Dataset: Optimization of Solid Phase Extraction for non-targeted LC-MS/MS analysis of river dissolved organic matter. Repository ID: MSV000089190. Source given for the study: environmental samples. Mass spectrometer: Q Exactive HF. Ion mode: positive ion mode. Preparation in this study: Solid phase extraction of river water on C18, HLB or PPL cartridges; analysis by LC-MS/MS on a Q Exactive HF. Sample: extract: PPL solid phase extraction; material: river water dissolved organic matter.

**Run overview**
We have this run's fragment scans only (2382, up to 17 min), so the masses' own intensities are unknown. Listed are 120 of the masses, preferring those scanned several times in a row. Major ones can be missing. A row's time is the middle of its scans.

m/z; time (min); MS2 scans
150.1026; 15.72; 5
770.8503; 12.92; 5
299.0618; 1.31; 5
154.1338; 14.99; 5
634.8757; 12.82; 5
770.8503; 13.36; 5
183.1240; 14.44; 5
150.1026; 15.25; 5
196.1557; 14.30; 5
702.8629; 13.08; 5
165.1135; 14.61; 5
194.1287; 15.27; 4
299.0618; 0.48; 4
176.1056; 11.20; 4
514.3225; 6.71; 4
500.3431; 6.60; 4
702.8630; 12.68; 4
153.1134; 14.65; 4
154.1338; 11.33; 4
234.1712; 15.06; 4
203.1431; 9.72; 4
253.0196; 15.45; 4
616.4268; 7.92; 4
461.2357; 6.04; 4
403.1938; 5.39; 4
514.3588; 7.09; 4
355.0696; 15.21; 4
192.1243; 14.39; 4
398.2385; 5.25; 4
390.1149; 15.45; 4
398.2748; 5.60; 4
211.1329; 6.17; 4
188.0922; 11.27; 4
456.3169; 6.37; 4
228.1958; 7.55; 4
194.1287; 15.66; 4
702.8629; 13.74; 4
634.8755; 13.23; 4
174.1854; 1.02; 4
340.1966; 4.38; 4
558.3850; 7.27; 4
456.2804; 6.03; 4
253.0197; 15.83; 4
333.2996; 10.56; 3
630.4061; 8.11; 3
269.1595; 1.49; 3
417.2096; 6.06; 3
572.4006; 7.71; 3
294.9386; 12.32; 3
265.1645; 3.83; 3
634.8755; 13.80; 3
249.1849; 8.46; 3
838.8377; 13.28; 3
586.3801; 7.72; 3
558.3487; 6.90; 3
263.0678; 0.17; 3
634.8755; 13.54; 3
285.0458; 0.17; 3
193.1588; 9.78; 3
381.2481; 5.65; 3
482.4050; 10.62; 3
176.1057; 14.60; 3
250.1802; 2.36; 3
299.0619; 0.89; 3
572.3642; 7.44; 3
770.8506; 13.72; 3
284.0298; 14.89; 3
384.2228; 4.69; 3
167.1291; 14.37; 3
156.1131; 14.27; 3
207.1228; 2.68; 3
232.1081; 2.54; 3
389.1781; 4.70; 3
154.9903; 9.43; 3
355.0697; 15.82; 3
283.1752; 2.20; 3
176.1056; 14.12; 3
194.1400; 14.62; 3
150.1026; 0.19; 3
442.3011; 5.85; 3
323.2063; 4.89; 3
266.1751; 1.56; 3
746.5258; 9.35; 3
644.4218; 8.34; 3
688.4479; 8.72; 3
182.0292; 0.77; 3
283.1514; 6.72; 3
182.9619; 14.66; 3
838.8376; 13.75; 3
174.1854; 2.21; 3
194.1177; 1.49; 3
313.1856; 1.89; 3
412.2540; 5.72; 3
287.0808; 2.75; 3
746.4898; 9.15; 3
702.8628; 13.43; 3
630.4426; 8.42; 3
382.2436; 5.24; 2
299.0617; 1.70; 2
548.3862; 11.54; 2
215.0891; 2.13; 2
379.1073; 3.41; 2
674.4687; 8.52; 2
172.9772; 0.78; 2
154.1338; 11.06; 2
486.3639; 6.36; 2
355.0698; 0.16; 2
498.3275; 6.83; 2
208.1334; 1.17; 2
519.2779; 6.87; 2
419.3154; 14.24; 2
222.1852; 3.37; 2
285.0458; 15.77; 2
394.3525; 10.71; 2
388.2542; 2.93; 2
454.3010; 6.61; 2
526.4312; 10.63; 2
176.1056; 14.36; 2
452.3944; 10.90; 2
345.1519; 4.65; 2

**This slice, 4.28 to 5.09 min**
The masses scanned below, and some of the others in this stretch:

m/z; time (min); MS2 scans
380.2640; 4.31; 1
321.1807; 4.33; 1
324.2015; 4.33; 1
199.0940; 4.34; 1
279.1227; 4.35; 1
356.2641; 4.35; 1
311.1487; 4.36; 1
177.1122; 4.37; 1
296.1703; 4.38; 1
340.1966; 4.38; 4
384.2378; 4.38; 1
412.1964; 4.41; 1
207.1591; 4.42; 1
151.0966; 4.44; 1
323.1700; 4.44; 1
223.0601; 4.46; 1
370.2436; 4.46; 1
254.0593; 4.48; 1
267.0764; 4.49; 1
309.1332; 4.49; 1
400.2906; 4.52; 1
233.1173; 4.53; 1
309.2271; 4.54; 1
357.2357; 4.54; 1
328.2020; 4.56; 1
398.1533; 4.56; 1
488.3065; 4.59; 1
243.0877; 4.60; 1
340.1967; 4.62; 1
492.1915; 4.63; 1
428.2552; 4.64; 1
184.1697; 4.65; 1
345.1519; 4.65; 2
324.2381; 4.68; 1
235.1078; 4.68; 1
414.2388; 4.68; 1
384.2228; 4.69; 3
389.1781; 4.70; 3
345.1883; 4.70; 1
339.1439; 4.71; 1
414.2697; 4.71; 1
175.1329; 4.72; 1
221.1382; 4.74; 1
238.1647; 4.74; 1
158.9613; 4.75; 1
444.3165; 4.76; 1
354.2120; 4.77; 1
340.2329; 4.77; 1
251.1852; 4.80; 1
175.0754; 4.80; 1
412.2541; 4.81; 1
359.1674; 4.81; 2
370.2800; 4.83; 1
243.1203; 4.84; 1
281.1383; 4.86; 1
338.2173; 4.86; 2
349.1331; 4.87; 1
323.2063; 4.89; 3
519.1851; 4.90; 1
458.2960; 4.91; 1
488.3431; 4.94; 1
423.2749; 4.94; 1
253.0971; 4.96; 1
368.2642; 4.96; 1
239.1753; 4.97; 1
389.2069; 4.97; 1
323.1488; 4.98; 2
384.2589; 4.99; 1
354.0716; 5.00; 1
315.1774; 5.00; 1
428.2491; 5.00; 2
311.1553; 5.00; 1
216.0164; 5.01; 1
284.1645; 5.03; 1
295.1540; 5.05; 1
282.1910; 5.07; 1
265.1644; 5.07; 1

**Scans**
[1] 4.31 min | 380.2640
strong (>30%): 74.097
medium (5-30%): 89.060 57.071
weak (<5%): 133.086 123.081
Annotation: Tentative composition C18H38NO7+. Confidence 0.68.
Peaks: 57.071 C4H9+; 74.097 C4H12N+; 89.060 C4H9O2+

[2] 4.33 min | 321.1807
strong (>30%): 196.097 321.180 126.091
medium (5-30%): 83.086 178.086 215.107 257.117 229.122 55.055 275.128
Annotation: Tentative composition C17H25N2O4+. This scan alone may not settle the call. Confidence 0.79.
Peaks: 55.055 C4H7+; 83.086 C6H11+; 126.091 C7H12NO+; 178.086 C10H12NO2+; 196.097 C10H14NO3+; 215.107 C14H15O2+; 229.122 C15H17O2+ loss of C2H8N2O2; 257.117 C16H17O3+; 275.128 C16H19O4+ loss of CH6N2; 321.180 C17H25N2O4+ (precursor)

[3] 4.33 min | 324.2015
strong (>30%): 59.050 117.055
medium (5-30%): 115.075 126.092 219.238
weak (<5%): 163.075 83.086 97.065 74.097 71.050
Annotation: Ion C14H30NO7+, likely [M+NH4]+ of C14H26O7; structure open. Confidence 0.82.
Peaks: 59.050 C3H7O+; 83.086 C6H11+; 97.065 C6H9O+; 115.075 C6H11O2+; 117.055 C5H9O3+; 163.075 C10H11O2+

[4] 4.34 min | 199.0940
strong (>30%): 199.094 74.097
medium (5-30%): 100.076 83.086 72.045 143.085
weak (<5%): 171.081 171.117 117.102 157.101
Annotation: Ion formula C8H16NaO4+; adduct and structure open. This ion alone may not settle the call.

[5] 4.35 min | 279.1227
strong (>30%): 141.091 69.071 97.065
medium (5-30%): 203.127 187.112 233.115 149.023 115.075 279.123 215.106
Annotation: Ion C15H19O5+, likely [M+H]+ of C15H18O5; structure open. Confidence 0.84.
Peaks: 69.071 C5H9+; 97.065 C6H9O+; 115.075 C6H11O2+; 141.091 C8H13O2+; 149.023 C8H5O3+; 187.112 C13H15O+ loss of C2H4O4; 279.123 C15H19O5+ (precursor)

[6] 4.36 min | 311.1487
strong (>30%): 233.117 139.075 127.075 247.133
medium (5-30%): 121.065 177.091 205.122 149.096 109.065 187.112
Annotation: Ion C16H23O6+, likely [M+H]+ of C16H22O6; structure open. Confidence 0.91.
Peaks: 109.065 C7H9O+; 121.065 C8H9O+; 127.075 C7H11O2+; 139.075 C8H11O2+; 149.096 C10H13O+; 177.091 C11H13O2+; 187.112 C13H15O+; 205.122 C13H17O2+; 233.117 C14H17O3+ loss of C2H6O3; 247.133 C15H19O3+ loss of CH2O2 + H2O

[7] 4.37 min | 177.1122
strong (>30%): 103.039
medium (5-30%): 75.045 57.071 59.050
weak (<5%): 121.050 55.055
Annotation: [M+H]+ of C8H16O4, probably (2-butoxyethoxy)acetic acid, CCCCOCCOCC(=O)O. Confidence 0.72. Class: Carboxylic acids and derivatives.
Peaks: 57.071 C4H9+; 59.050 C3H7O+; 75.045 C3H7O2+; 103.039 C4H7O3+ loss of C4H10O
Ranked candidates for C8H16O4 [M+H]+: 0.72 (2-butoxyethoxy)acetic acid, CCCCOCCOCC(=O)O; 0.28 not listed

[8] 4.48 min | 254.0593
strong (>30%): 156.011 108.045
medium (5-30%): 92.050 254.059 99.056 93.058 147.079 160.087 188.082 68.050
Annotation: Ion C10H12N3O3S+, likely [M+H]+ of C10H11N3O3S; structure open. Confidence 1.00. Class: Benzene and substituted derivatives.
Peaks: 68.050 C4H6N+; 92.050 C6H6N+; 93.058 C6H7N+•; 99.056 C4H7N2O+; 108.045 C6H6NO+; 147.079 C8H9N3+•; 156.011 C6H6NO2S+ loss of C4H6N2O; 160.087 C9H10N3+ loss of CH2O3S; 188.082 C10H10N3O+ loss of H2O2S; 254.059 C10H12N3O3S+ (precursor)

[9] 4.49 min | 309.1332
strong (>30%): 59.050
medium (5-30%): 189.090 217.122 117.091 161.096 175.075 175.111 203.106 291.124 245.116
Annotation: Ion C16H21O6+, likely [M+H]+ of C16H20O6; structure open. Confidence 0.92.
Peaks: 59.050 C3H7O+; 117.091 C6H13O2+; 161.096 C11H13O+; 175.075 C11H11O2+; 175.111 C12H15O+; 189.090 C12H13O2+; 203.106 C13H15O2+; 217.122 C14H17O2+ loss of C2H4O4; 291.124 C16H19O5+ loss of H2O

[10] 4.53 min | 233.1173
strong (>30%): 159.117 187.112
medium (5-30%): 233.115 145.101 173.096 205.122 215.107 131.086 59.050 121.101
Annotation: Ion formula C14H17O3+; adduct and structure open. Confidence 1.00.
Peaks: 59.050 C3H7O+; 121.101 C9H13+; 131.086 C10H11+; 145.101 C11H13+ loss of C3H4O3; 159.117 C12H15+ loss of C2H2O3; 173.096 C12H13O+ loss of C2H4O2; 187.112 C13H15O+ loss of CH2O2; 205.122 C13H17O2+ loss of CO; 215.107 C14H15O2+ loss of H2O; 233.115 C14H17O3+ (precursor)

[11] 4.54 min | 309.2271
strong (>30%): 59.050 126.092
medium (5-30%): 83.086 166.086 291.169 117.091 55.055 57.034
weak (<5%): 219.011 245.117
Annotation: Ion C15H33O6+, likely [M+H]+ of C15H32O6; structure open. Confidence 0.95. Class: Organooxygen compounds.
Peaks: 55.055 C4H7+; 57.034 C3H5O+; 59.050 C3H7O+; 83.086 C6H11+; 117.091 C6H13O2+

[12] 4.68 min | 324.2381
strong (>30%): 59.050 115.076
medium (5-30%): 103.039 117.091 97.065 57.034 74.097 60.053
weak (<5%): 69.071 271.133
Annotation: Ion C15H34NO6+, likely [M+NH4]+ of C15H30O6; structure open. Confidence 0.96.
Peaks: 57.034 C3H5O+; 59.050 C3H7O+; 97.065 C6H9O+; 103.039 C4H7O3+; 115.076 C6H11O2+; 117.091 C6H13O2+

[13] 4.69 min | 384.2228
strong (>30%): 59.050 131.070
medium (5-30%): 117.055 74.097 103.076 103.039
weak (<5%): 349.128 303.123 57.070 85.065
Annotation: Ion formula C16H34NO9+; adduct and structure open. Confidence 0.98. Class: Carboxylic acids and derivatives.
Peaks: 59.050 C3H7O+; 103.039 C4H7O3+; 103.076 C5H11O2+; 117.055 C5H9O3+; 131.070 C6H11O3+

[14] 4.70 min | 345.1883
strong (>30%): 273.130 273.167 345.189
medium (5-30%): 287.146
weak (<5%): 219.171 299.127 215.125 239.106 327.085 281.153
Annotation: Ion C15H30NaO7+, likely [M+Na]+ of C15H30O7; structure open. Confidence 0.73.
Peaks: 273.130 C11H22NaO6+ loss of C4H8O; 273.167 C12H26NaO5+ loss of C3H4O2; 287.146 C12H24NaO6+ loss of C3H6O; 345.189 C15H30NaO7+ (precursor)
Ranked candidates for C15H30O7 [M+Na]+: 0.16 CC(O)COC(C)COC(C)COC(C)COC(C)C(=O)O (in silico); 0.05 CC(O)COC(C)COC(C)COC(C)COCCC(=O)O; 0.79 not listed

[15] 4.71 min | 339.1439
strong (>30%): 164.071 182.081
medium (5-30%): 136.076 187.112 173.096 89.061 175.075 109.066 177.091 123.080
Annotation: Small ions: 136.076 C8H10NO+.

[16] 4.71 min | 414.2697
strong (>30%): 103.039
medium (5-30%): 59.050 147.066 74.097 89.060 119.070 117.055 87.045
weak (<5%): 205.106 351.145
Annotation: Tentatively CC(C)(C)OC(=O)COCCOCCOCCOCCOCCOCCO (C18H36O9, [M+NH4]+). Confidence 0.51. Class: Carboxylic acids and derivatives.
Peaks: 59.050 C3H7O+; 87.045 C4H7O2+; 89.060 C4H9O2+; 103.039 C4H7O3+; 117.055 C5H9O3+; 119.070 C5H11O3+; 147.066 C6H11O4+
Ranked candidates for C18H36O9 [M+NH4]+: 0.51 CC(C)(C)OC(=O)COCCOCCOCCOCCOCCOCCO; 0.06 CCCCOC(=O)COCCOCCOCCOCCOCCOCCO; 0.43 not listed

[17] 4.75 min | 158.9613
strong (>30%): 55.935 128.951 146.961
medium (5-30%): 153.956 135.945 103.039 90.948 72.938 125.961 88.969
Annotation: Likely salt cluster ion. Confidence 0.80.

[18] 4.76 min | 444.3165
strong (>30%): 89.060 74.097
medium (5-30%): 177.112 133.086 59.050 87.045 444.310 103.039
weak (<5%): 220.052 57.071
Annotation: Tentative composition C20H46NO9+. Confidence 0.75. Class: Organooxygen compounds.
Peaks: 57.071 C4H9+; 59.050 C3H7O+; 87.045 C4H7O2+; 89.060 C4H9O2+; 103.039 C4H7O3+; 133.086 C6H13O3+; 177.112 C8H17O4+

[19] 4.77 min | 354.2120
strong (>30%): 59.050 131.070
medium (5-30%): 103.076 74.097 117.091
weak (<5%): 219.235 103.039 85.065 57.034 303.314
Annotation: Tentative composition C15H32NO8+. Confidence 0.70.
Peaks: 59.050 C3H7O+; 103.076 C5H11O2+; 117.091 C6H13O2+; 131.070 C6H11O3+

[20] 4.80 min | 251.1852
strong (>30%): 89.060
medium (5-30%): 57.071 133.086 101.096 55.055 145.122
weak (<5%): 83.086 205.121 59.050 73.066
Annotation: [M+H]+ of C12H26O5, probably Tetraethyleneglycol monobutyl ether, CCCCOCCOCCOCCOCCO. Confidence 0.78. Class: Organooxygen compounds.
Peaks: 55.055 C4H7+; 57.071 C4H9+; 59.050 C3H7O+; 83.086 C6H11+; 89.060 C4H9O2+; 101.096 C6H13O+; 133.086 C6H13O3+; 145.122 C8H17O2+
Ranked candidates for C12H26O5 [M+H]+: 0.78 Tetraethyleneglycol monobutyl ether, CCCCOCCOCCOCCOCCO; 0.22 not listed

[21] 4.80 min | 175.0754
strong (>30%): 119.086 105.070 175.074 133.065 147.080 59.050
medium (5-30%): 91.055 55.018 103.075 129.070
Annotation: Ion formula C11H11O2+; adduct and structure open. Confidence 1.00.
Peaks: 55.018 C3H3O+; 59.050 C3H7O+; 91.055 C7H7+ loss of C4H4O2; 105.070 C8H9+ loss of C3H2O2; 119.086 C9H11+ loss of C2O2; 129.070 C10H9+ loss of CH2O2; 133.065 C9H9O+ loss of C2H2O; 147.080 C10H11O+ loss of CO; 175.074 C11H11O2+ (precursor)

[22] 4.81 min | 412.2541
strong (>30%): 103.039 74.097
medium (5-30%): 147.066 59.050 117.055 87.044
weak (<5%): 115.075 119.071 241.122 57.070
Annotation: Tentative composition C18H38NO9+. Confidence 0.83. Class: Carboxylic acids and derivatives.
Peaks: 59.050 C3H7O+; 87.044 C4H7O2+; 103.039 C4H7O3+; 115.075 C6H11O2+; 117.055 C5H9O3+; 119.071 C5H11O3+; 147.066 C6H11O4+

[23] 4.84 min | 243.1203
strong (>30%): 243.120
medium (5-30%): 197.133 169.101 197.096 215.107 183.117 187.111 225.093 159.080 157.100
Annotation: Tentative composition C10H20NaO5+. This ion alone may not settle the call.

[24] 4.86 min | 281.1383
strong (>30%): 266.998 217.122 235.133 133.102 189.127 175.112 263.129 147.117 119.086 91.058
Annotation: Ion C15H21O5+, likely [M+H]+ of C15H20O5; structure open. Confidence 0.94.
Peaks: 119.086 C9H11+; 133.102 C10H13+; 147.117 C11H15+; 175.112 C12H15O+; 189.127 C13H17O+ loss of C2H4O4; 217.122 C14H17O2+ loss of CH2O2 + H2O; 235.133 C14H19O3+ loss of CH2O2

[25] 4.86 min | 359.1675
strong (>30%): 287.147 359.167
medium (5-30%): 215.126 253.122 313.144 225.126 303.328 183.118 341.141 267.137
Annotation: Ion C15H28NaO8+, likely [M+Na]+ of C15H28O8; structure open. Confidence 0.91. Class: Carboxylic acids and derivatives. This scan alone may not settle the call.
Peaks: 183.118 C14H15+; 215.126 C9H20NaO4+; 287.147 C12H24NaO6+ loss of C3H4O2; 359.167 C15H28NaO8+ (precursor)
Ranked candidates for C15H28O8 [M+Na]+: 0.11 C=COCCOCCOCCOCCOCCOCCC(=O)O; 0.89 not listed

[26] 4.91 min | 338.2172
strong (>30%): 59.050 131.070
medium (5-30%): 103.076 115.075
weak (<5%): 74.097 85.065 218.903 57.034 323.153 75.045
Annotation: Tentative composition C15H32NO7+. Confidence 0.75.
Peaks: 59.050 C3H7O+; 103.076 C5H11O2+; 115.075 C6H11O2+; 131.070 C6H11O3+

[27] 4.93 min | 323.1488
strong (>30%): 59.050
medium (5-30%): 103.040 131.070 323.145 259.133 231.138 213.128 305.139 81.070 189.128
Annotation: Ion C17H23O6+, likely [M+H]+ of C17H22O6; structure open. Confidence 0.84.
Peaks: 59.050 C3H7O+; 81.070 C6H9+; 103.040 C4H7O3+; 131.070 C6H11O3+; 189.128 C13H17O+; 213.128 C15H17O+; 231.138 C15H19O2+ loss of C2H4O4; 259.133 C16H19O3+ loss of CH2O2 + H2O; 305.139 C17H21O5+ loss of H2O

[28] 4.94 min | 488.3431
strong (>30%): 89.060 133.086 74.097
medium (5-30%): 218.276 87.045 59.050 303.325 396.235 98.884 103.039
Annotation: Ion formula C22H50NO10+; adduct and structure open. Confidence 0.96. Class: Organooxygen compounds.
Peaks: 59.050 C3H7O+; 87.045 C4H7O2+; 89.060 C4H9O2+; 103.039 C4H7O3+; 133.086 C6H13O3+

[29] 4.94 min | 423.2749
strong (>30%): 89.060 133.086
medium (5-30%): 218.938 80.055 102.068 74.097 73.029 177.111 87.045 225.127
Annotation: Small ions: 133.086 C6H13O3+, 89.060 C4H9O2+, 73.029 C3H5O2+. Often a marker: 133.086 (polyethylene glycol unit), 89.060 (polyethylene glycol unit); isomers are possible.

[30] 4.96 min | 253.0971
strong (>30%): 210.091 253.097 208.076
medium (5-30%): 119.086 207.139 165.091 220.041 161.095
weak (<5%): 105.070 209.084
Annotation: Tentatively 3-Hydroxycarbamazepine, NC(=O)N1c2ccccc2C=Cc2ccc(O)cc21 or a related isomer (C15H12N2O2, [M+H]+). Confidence 0.68.
Peaks: 105.070 C8H9+; 208.076 C14H10NO+ loss of CH3NO; 210.091 C14H12NO+ loss of HNCO; 253.097 C15H13N2O2+ (precursor)

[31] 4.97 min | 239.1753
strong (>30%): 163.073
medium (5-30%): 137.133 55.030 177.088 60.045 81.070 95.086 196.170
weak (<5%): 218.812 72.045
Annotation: Tentative composition C13H23N2O2+. This ion alone may not settle the call. Much of the strong signal is not assigned to this ion.

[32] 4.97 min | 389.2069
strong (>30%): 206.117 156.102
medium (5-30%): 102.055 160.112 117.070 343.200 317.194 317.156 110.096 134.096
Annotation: [M+H]+ of C21H28N2O5; probably CC(NC(CCc1ccccc1)C(=O)O)C(=O)N1C(C(=O)O)CC2CCCC21 or a near isomer. Confidence 0.70. Class: Carboxylic acids and derivatives.
Peaks: 102.055 C4H8NO2+; 110.096 C7H12N+; 117.070 C9H9+; 134.096 C9H12N+; 156.102 C8H14NO2+; 160.112 C11H14N+; 206.117 C12H16NO2+

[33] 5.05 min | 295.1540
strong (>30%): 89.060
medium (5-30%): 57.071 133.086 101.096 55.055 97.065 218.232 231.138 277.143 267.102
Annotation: Ion C16H23O5+, likely [M+H]+ of C16H22O5; structure open. Confidence 0.97.
Peaks: 55.055 C4H7+; 57.071 C4H9+; 89.060 C4H9O2+; 97.065 C6H9O+; 101.096 C6H13O+; 133.086 C6H13O3+; 231.138 C15H19O2+ loss of CH2O2 + H2O; 277.143 C16H21O4+ loss of H2O

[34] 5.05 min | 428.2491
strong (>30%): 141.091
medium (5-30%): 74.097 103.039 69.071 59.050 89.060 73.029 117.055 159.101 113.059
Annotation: Tentative composition C18H38NO10+. Confidence 0.70.
Peaks: 59.050 C3H7O+; 69.071 C5H9+; 73.029 C3H5O2+; 89.060 C4H9O2+; 103.039 C4H7O3+; 113.059 C6H9O2+; 117.055 C5H9O3+; 141.091 C8H13O2+; 159.101 C8H15O3+

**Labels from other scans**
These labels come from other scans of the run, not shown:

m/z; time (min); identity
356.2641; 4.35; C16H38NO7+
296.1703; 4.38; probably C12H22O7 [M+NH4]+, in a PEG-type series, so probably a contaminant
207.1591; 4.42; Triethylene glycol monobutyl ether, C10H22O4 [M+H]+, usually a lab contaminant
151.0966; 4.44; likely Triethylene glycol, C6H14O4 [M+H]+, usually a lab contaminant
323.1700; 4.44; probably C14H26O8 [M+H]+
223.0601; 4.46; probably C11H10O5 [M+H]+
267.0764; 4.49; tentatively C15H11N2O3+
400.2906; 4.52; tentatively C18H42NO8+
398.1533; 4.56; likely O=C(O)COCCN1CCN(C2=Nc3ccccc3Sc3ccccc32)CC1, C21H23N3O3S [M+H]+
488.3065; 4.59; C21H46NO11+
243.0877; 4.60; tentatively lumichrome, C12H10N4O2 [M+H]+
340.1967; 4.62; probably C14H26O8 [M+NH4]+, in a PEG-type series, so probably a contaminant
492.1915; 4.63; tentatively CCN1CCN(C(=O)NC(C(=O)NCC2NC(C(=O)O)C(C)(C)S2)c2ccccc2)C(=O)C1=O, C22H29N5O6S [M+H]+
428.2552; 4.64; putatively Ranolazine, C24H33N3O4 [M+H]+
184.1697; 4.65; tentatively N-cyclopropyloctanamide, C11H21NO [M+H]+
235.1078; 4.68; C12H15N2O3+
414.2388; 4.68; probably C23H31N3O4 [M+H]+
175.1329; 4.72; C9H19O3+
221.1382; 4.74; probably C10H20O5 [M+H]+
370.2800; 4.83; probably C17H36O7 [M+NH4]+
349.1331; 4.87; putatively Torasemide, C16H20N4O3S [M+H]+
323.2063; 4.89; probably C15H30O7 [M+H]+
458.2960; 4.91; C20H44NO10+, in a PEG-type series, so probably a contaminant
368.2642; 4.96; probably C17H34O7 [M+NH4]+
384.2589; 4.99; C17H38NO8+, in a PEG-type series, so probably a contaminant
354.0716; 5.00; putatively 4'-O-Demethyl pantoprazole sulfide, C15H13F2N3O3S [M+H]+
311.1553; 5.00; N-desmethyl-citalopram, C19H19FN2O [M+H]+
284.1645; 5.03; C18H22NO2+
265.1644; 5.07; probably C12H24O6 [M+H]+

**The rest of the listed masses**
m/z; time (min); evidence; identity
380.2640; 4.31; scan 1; tentatively C18H38NO7+
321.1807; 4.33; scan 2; tentatively C17H25N2O4+
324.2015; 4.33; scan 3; probably C14H26O7 [M+NH4]+
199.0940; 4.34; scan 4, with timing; probably [M+Na]+ of the molecule that gives 177.1122 (likely (2-butoxyethoxy)acetic acid), usually a lab contaminant
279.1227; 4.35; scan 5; probably C15H18O5 [M+H]+
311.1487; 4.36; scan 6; probably C16H22O6 [M+H]+
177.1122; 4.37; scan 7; likely (2-butoxyethoxy)acetic acid, C8H16O4 [M+H]+, usually a lab contaminant
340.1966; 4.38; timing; probably [M+NH4]+ of the molecule that gives 323.1700 (C14H26O8)
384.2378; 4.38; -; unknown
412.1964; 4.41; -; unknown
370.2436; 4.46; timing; probably [2M+NH4]+ of the molecule that gives 177.1122 (likely (2-butoxyethoxy)acetic acid), usually a lab contaminant
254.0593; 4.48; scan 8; probably C10H11N3O3S [M+H]+
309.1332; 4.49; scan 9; probably C16H20O6 [M+H]+
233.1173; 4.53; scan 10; C14H17O3+
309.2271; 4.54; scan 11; probably C15H32O6 [M+H]+
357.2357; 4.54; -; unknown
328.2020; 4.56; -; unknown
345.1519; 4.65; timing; probably [M+Na]+ of the molecule that gives 340.1967 (C14H26O8), in a PEG-type series, so probably a contaminant
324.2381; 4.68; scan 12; probably C15H30O6 [M+NH4]+
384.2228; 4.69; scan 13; C16H34NO9+, in a PEG-type series, so probably a contaminant
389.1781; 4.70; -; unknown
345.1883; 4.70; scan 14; probably C15H30O7 [M+Na]+
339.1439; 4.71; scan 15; unknown
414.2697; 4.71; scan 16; tentatively CC(C)(C)OC(=O)COCCOCCOCCOCCOCCOCCO, C18H36O9 [M+NH4]+, usually a lab contaminant
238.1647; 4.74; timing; probably [M+NH4]+ of the molecule that gives 221.1382 (C10H20O5)
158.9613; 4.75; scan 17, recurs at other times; probably a salt cluster ion (perhaps background, or a peak's tail)
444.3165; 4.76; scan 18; tentatively C20H46NO9+
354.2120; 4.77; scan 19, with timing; probably [M+NH4]+ of the molecule that gives 359.1674 (C15H28O8)
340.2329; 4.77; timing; probably [M+NH4]+ of the molecule that gives 345.1883 (C15H30O7)
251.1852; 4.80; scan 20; likely Tetraethyleneglycol monobutyl ether, C12H26O5 [M+H]+, usually a lab contaminant
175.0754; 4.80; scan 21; C11H11O2+
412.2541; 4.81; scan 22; tentatively C18H38NO9+
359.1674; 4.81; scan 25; probably C15H28O8 [M+Na]+
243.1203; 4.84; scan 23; tentatively C10H20NaO5+
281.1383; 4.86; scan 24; probably C15H20O5 [M+H]+
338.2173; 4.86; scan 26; tentatively C15H32NO7+
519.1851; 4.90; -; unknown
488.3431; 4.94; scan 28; C22H50NO10+
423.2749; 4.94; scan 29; unknown
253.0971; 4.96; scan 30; tentatively 3-Hydroxycarbamazepine or an isomer, C15H12N2O2 [M+H]+
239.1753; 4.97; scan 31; tentatively C13H23N2O2+ (the spectrum may be mixed)
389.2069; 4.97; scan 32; likely CC(NC(CCc1ccccc1)C(=O)O)C(=O)N1C(C(=O)O)CC2CCCC21 or an isomer, C21H28N2O5 [M+H]+, often an added standard
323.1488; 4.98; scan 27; probably C17H22O6 [M+H]+
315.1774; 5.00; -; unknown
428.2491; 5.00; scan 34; tentatively C18H38NO10+, in a PEG-type series, so probably a contaminant
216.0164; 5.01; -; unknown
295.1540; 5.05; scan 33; probably C16H22O5 [M+H]+
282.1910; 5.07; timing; probably [M+NH4]+ of the molecule that gives 265.1644 (C12H24O6)

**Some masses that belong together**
- At 4.37 min, 3 masses probably come from one molecule, likely (2-butoxyethoxy)acetic acid (C8H16O4), usually a lab contaminant: 177.1122 [M+H]+, 199.0940 [M+Na]+ and 370.2436 [2M+NH4]+.
- At 4.44 min, 2 masses probably come from one molecule, C14H26O8: 323.1700 [M+H]+ and 340.1966 [M+NH4]+.
- At 4.62 min, 2 masses probably come from one molecule, C14H26O8, in a PEG-type series, so probably a contaminant: 340.1967 [M+NH4]+ and 345.1519 [M+Na]+.
- At 4.70 min, 2 masses probably come from one molecule, C15H30O7: 345.1883 [M+Na]+ and 340.2329 [M+NH4]+.
- At 4.74 min, 2 masses probably come from one molecule, C10H20O5: 221.1382 [M+H]+ and 238.1647 [M+NH4]+.
- At 4.81 min, 2 masses probably come from one molecule, C15H28O8: 359.1674 [M+Na]+ and 354.2120 [M+NH4]+.
- At 5.07 min, 2 masses probably come from one molecule, C12H24O6: 265.1644 [M+H]+ and 282.1910 [M+NH4]+.